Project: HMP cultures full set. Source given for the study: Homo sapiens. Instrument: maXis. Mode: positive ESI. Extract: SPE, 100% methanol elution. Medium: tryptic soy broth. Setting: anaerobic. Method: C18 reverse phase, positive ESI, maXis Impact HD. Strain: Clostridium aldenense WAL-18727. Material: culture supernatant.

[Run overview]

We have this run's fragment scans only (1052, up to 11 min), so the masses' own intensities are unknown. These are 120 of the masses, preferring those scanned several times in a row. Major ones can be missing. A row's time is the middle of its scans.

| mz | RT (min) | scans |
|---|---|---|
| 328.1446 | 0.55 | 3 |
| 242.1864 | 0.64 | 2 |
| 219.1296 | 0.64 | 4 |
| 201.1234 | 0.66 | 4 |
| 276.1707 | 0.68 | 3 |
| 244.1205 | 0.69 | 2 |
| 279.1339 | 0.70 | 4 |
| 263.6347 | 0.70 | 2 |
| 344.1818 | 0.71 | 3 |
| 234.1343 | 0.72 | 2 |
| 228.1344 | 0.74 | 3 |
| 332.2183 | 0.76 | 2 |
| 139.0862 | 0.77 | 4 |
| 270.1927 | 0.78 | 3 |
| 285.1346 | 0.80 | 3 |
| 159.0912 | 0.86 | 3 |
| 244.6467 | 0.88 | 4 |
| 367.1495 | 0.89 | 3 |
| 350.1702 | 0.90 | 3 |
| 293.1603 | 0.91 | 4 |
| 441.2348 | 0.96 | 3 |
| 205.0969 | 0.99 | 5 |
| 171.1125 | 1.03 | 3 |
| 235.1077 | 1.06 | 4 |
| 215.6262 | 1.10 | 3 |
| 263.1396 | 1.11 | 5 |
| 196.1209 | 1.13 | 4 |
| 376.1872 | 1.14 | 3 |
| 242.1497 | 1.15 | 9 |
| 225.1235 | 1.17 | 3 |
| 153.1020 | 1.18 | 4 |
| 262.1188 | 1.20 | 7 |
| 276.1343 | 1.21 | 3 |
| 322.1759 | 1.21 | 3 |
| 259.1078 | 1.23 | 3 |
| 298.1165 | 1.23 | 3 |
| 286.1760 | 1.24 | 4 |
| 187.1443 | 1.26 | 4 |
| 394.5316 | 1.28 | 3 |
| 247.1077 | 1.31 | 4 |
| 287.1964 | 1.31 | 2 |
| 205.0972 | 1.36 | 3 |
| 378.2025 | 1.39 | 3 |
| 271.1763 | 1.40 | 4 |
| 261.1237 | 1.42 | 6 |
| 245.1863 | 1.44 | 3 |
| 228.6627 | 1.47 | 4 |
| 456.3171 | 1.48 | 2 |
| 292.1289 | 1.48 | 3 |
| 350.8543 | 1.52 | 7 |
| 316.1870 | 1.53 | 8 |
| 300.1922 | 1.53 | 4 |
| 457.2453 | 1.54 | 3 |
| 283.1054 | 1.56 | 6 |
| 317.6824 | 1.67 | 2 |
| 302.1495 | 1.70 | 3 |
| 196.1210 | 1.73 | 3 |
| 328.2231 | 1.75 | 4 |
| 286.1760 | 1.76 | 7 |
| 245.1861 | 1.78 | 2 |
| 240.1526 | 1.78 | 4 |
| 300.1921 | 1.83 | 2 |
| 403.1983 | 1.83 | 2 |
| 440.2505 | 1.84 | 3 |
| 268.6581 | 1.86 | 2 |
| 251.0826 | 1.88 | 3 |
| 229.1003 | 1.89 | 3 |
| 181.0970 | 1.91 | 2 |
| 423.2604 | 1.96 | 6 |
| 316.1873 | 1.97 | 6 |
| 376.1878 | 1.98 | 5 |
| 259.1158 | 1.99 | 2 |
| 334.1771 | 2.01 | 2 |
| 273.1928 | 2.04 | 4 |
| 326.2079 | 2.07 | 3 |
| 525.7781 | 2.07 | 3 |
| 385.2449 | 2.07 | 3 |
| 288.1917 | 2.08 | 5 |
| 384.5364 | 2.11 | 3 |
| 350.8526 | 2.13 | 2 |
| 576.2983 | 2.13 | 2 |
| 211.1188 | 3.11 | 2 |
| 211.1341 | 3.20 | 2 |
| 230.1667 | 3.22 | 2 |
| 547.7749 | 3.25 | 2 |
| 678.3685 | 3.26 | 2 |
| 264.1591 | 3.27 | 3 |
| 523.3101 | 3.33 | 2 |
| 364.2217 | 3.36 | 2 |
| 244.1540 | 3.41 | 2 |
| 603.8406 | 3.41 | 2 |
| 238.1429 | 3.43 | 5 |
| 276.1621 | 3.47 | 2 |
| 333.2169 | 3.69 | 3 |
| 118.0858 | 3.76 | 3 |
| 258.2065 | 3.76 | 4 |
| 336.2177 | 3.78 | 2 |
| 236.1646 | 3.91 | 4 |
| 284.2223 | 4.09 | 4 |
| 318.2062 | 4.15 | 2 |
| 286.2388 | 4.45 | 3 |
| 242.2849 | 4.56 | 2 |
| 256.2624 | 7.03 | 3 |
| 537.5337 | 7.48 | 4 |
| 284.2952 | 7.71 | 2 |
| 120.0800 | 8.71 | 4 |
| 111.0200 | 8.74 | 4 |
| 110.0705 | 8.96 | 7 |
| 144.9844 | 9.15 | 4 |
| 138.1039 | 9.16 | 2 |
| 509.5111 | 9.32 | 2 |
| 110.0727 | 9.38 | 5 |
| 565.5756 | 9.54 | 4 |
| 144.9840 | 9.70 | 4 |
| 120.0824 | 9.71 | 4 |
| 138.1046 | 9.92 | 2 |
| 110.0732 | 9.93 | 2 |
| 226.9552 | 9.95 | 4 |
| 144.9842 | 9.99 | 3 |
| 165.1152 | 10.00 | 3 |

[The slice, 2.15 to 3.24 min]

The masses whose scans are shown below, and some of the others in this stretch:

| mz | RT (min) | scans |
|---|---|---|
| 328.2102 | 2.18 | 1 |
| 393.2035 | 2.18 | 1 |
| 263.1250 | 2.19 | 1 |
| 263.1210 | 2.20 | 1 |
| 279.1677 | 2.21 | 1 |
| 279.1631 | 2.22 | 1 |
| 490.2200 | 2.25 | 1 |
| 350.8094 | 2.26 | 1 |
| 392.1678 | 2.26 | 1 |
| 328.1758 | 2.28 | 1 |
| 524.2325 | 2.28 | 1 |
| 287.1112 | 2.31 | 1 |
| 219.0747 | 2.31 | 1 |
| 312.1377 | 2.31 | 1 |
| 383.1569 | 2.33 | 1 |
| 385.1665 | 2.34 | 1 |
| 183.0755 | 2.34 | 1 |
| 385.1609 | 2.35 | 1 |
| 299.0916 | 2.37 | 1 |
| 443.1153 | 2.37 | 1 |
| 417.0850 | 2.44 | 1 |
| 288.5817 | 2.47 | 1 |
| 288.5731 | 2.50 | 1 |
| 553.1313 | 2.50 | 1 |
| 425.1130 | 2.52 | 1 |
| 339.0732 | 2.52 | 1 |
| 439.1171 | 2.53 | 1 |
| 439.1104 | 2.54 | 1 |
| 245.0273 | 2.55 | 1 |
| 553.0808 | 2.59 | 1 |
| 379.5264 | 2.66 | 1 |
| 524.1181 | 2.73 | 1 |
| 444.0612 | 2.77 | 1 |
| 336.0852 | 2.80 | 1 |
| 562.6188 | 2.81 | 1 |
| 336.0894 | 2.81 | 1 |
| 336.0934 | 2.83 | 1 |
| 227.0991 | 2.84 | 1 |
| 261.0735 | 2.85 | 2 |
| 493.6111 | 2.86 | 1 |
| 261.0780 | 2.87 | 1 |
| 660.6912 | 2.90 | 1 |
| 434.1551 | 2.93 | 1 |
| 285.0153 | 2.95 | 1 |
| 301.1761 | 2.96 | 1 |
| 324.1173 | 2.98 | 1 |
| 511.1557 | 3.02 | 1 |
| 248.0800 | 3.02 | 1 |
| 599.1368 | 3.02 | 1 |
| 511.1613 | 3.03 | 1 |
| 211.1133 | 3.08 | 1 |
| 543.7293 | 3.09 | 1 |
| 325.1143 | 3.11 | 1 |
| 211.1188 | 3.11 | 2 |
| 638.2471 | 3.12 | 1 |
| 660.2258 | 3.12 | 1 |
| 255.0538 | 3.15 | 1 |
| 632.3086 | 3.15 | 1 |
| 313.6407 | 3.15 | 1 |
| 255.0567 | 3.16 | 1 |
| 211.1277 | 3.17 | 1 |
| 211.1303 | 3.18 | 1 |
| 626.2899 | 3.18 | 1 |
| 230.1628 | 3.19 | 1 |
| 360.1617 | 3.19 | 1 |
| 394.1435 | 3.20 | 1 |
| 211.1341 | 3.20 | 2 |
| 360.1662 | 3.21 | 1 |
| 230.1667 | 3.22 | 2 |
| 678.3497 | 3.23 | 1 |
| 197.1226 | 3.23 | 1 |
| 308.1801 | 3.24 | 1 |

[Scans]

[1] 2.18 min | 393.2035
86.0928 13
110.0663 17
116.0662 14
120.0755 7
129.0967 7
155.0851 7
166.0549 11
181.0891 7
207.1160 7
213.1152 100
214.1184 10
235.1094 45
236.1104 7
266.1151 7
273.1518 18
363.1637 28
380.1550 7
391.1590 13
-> Tentative composition C21H25N6O2+. (p = 0.56).
Peak formulas, by exact mass: m/z 120.0755 C3H10N3O2+; m/z 155.0851 C12H11+; m/z 207.1160 C16H15+; m/z 213.1152 C14H15NO+•

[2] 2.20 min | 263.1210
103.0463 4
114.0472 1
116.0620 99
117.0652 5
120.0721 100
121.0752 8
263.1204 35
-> Formula candidates: C14H19N2OS+ 0.69. The first would be C14H18N2OS as [M+H]+.

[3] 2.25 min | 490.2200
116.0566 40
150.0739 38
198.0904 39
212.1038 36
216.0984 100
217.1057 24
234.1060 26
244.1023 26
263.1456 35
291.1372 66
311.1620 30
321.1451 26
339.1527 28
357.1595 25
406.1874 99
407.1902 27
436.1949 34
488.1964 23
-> Formula candidates: C24H32N3O8+ 0.10.

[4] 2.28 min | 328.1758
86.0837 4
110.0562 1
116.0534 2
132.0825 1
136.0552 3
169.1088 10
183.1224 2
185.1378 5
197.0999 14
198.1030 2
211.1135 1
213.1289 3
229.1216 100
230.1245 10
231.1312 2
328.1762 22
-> Not annotated.

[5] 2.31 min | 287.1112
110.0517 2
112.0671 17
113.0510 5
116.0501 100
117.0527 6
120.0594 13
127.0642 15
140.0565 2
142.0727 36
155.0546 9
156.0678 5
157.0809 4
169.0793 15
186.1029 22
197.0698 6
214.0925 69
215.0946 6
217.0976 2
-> Tentative composition C14H15N4O3+. A better scan would help confirm this. (p = 0.58).
Peak formulas, by exact mass: m/z 116.0501 C8H6N+; m/z 186.1029 C11H12N3+; m/z 197.0698 C12H9N2O+

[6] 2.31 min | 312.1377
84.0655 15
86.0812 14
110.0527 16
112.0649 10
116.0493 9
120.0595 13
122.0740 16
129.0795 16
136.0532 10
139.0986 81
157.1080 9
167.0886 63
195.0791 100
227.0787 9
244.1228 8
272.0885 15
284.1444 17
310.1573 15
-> Small ions: 116.0493 C8H6N+. Formula candidates: C14H22N3O3S+ 0.37.

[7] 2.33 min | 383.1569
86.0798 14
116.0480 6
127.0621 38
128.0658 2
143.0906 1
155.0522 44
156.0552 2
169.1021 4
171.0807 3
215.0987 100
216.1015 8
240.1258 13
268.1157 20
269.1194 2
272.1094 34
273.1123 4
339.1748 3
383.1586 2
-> Tentative composition C19H24N2NaO5+. Another ion of the same compound would help confirm this. (p = 0.54).
Peak formulas, by exact mass: m/z 215.0987 C7H16N2NaO4+; m/z 240.1258 C15H16N2O+•; m/z 383.1586 precursor

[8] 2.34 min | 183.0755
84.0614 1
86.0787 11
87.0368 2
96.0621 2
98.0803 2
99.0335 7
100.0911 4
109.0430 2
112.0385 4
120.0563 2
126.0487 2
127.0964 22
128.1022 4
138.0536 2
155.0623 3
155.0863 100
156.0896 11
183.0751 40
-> Tentative composition C8H11N2O3+. May be an in-source fragment. Much of the strong signal is not assigned to this ion.

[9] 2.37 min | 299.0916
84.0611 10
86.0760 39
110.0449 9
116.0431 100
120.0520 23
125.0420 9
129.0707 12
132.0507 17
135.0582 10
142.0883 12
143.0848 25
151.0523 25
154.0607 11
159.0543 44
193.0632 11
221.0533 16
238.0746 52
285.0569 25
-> Small ions: 143.0848 C11H11+, 129.0707 C10H9+.

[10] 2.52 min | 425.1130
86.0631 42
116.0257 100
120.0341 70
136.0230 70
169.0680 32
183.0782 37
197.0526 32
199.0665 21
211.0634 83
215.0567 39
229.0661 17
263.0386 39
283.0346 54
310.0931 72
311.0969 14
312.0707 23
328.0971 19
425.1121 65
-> Formula candidates: C17H21N4O7S+ 0.09.

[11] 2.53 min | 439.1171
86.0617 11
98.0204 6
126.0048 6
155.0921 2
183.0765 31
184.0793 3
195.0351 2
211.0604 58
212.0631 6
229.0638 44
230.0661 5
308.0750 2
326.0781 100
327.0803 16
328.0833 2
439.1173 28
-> Formula candidates: C19H23N2O8S+ 0.22.

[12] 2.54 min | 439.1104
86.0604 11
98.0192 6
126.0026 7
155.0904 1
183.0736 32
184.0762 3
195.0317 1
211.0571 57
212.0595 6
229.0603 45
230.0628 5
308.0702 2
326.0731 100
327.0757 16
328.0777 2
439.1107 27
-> Small ions: 86.0604 C4H8NO+. Formula candidates: C20H20N2NaO8+ 0.33.

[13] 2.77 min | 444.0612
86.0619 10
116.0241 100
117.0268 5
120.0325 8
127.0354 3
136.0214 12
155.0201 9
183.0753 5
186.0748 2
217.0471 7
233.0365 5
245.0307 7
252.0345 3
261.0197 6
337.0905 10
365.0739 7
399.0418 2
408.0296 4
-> Formula candidates: C21H13F3N3O3S+ 0.53. The first would be C21H12F3N3O3S as [M+H]+. Assuming C21H13F3N3O3S+: fragments: 365.0739 C20H11F2N2O3+, 245.0307 C13H4F3N2+.

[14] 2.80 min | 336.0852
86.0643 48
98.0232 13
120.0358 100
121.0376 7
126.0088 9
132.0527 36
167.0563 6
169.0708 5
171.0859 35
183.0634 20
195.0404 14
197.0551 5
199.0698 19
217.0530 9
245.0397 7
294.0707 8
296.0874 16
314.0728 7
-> Small ions: 171.0859 C6H11N4O2+, 98.0232 C4H4NO2+.

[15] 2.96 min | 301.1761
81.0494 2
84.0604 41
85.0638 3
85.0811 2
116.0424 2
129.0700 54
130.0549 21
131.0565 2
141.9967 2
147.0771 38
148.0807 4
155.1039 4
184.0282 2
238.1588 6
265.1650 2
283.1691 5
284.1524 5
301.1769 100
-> Likely formula C14H24N2O5 ([M+H]+, ion C14H25N2O5+). (p = 0.90). Class: Carboxylic acids and derivatives.
Peak formulas, by exact mass: m/z 129.0700 C10H9+; m/z 147.0771 C5H11N2O3+; m/z 301.1769 precursor

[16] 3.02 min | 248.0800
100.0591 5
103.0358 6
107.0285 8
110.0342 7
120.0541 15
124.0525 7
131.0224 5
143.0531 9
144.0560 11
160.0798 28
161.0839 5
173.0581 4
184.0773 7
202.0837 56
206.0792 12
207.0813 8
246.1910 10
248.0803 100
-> Not annotated.

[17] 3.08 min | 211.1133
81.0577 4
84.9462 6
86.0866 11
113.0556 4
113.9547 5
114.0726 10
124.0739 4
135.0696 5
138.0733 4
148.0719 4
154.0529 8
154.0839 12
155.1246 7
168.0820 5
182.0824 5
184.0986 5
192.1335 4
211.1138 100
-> Unassigned.

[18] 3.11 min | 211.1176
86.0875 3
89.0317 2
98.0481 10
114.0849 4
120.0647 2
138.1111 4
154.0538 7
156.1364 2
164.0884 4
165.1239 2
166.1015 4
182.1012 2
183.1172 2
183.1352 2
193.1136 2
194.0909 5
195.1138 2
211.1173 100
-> Neutral losses: NH3 to 194.0909.

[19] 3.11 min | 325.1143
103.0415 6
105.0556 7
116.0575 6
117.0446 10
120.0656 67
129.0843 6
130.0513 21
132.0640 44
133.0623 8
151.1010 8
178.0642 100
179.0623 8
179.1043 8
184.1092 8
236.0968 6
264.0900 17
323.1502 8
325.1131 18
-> Small ions: 132.0640 C5H10NO3+, 120.0656 C4H10NO3+. Formula candidates: C13H17N4O6+ 0.10.

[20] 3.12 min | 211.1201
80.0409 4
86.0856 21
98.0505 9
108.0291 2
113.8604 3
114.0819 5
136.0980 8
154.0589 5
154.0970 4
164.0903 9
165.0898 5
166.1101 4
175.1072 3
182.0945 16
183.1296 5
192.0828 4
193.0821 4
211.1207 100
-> No confident match or formula.

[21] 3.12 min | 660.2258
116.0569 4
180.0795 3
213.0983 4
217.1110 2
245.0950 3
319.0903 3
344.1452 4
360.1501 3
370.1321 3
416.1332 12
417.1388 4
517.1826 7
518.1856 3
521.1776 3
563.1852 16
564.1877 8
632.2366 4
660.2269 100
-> No annotation.

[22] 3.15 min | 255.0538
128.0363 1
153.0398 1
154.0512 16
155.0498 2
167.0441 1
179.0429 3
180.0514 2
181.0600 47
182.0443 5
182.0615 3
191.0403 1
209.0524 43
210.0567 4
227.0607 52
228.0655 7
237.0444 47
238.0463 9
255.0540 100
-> Formula candidates: C9H11N4O3S+ 0.38.

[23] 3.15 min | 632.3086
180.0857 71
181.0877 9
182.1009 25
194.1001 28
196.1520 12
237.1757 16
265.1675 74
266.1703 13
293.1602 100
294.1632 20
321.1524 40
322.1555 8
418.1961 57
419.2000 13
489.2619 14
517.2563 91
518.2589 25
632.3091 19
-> Tentative composition C34H42N5O7+. (p = 0.60).
Peak formulas, by exact mass: m/z 180.0857 C6H14NO5+; m/z 182.1009 C6H16NO5+; m/z 265.1675 C18H21N2+; m/z 418.1961 C21H28N3O6+; m/z 632.3091 precursor

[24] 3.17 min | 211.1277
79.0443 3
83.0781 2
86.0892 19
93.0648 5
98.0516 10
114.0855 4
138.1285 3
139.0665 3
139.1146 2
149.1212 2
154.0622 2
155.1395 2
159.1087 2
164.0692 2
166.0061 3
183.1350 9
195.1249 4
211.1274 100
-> Small ions: 138.1285 C9H16N+.

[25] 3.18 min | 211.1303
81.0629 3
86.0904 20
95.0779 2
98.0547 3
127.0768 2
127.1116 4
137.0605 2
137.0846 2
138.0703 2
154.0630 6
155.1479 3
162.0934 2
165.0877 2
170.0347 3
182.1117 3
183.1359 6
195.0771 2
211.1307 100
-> Neutral losses: CO to 183.1359. Small ions: 137.0605 C8H9O2+.

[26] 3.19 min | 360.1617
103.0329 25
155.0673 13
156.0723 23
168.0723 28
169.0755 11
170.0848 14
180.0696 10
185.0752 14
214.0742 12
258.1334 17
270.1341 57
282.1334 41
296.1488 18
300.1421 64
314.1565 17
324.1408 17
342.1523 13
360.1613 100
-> Neutral losses: H2O to 342.1523, 2 H2O to 324.1408, CH2O2 to 314.1565.

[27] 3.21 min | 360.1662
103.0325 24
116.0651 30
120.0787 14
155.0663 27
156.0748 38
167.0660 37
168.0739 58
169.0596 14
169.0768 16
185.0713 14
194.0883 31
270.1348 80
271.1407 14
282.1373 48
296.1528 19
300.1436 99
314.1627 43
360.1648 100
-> Neutral losses: C2H4O2 to 300.1436.

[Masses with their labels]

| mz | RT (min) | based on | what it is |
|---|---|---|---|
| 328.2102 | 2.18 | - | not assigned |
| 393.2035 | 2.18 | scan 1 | tentatively C21H25N6O2+ |
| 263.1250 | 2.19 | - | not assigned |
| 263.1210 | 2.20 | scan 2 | not assigned |
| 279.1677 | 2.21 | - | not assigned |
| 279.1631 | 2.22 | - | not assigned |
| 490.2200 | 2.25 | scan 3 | not assigned |
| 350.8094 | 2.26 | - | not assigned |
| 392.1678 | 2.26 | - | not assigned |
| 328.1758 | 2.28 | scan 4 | not assigned |
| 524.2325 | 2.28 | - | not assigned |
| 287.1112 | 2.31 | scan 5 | tentatively C14H15N4O3+ |
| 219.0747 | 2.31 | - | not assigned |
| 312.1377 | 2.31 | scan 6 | not assigned |
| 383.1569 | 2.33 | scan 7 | tentatively C19H24N2NaO5+ |
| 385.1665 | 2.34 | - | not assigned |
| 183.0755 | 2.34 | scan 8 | tentatively C8H11N2O3+ (the spectrum may be mixed) |
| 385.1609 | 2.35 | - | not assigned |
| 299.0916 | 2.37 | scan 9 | not assigned |
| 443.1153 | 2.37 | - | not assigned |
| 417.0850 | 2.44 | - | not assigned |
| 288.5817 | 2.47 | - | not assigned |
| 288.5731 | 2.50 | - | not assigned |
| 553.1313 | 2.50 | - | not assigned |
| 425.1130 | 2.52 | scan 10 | not assigned |
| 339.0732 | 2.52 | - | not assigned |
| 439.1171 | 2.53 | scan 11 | not assigned |
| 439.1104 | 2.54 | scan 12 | not assigned |
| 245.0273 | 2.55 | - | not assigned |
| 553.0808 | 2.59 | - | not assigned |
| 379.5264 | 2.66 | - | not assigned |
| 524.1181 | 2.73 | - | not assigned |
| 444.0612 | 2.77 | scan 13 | not assigned |
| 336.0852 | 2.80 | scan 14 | not assigned |
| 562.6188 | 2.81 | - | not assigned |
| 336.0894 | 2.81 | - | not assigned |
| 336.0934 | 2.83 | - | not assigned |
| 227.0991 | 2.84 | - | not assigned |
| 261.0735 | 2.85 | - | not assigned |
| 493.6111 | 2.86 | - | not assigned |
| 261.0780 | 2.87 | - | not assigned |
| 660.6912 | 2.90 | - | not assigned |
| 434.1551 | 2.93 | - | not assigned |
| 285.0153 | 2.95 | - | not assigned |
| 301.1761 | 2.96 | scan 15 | probably C14H24N2O5 [M+H]+ |
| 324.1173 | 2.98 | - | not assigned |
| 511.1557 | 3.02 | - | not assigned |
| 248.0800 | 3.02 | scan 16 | not assigned |
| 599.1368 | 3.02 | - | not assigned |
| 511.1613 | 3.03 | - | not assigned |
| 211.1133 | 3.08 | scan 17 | not assigned |
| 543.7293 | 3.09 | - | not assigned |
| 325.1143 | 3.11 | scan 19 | not assigned |
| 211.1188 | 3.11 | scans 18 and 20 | not assigned |
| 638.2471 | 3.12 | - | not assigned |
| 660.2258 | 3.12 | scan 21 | not assigned |
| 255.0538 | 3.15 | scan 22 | not assigned |
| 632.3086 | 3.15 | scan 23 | tentatively C34H42N5O7+ |
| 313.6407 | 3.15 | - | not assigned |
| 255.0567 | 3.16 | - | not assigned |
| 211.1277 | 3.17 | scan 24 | not assigned |
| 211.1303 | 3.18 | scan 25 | not assigned |
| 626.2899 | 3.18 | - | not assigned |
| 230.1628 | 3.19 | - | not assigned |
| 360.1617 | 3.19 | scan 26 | not assigned |
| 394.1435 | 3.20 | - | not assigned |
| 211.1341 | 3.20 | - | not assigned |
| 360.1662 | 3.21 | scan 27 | not assigned |
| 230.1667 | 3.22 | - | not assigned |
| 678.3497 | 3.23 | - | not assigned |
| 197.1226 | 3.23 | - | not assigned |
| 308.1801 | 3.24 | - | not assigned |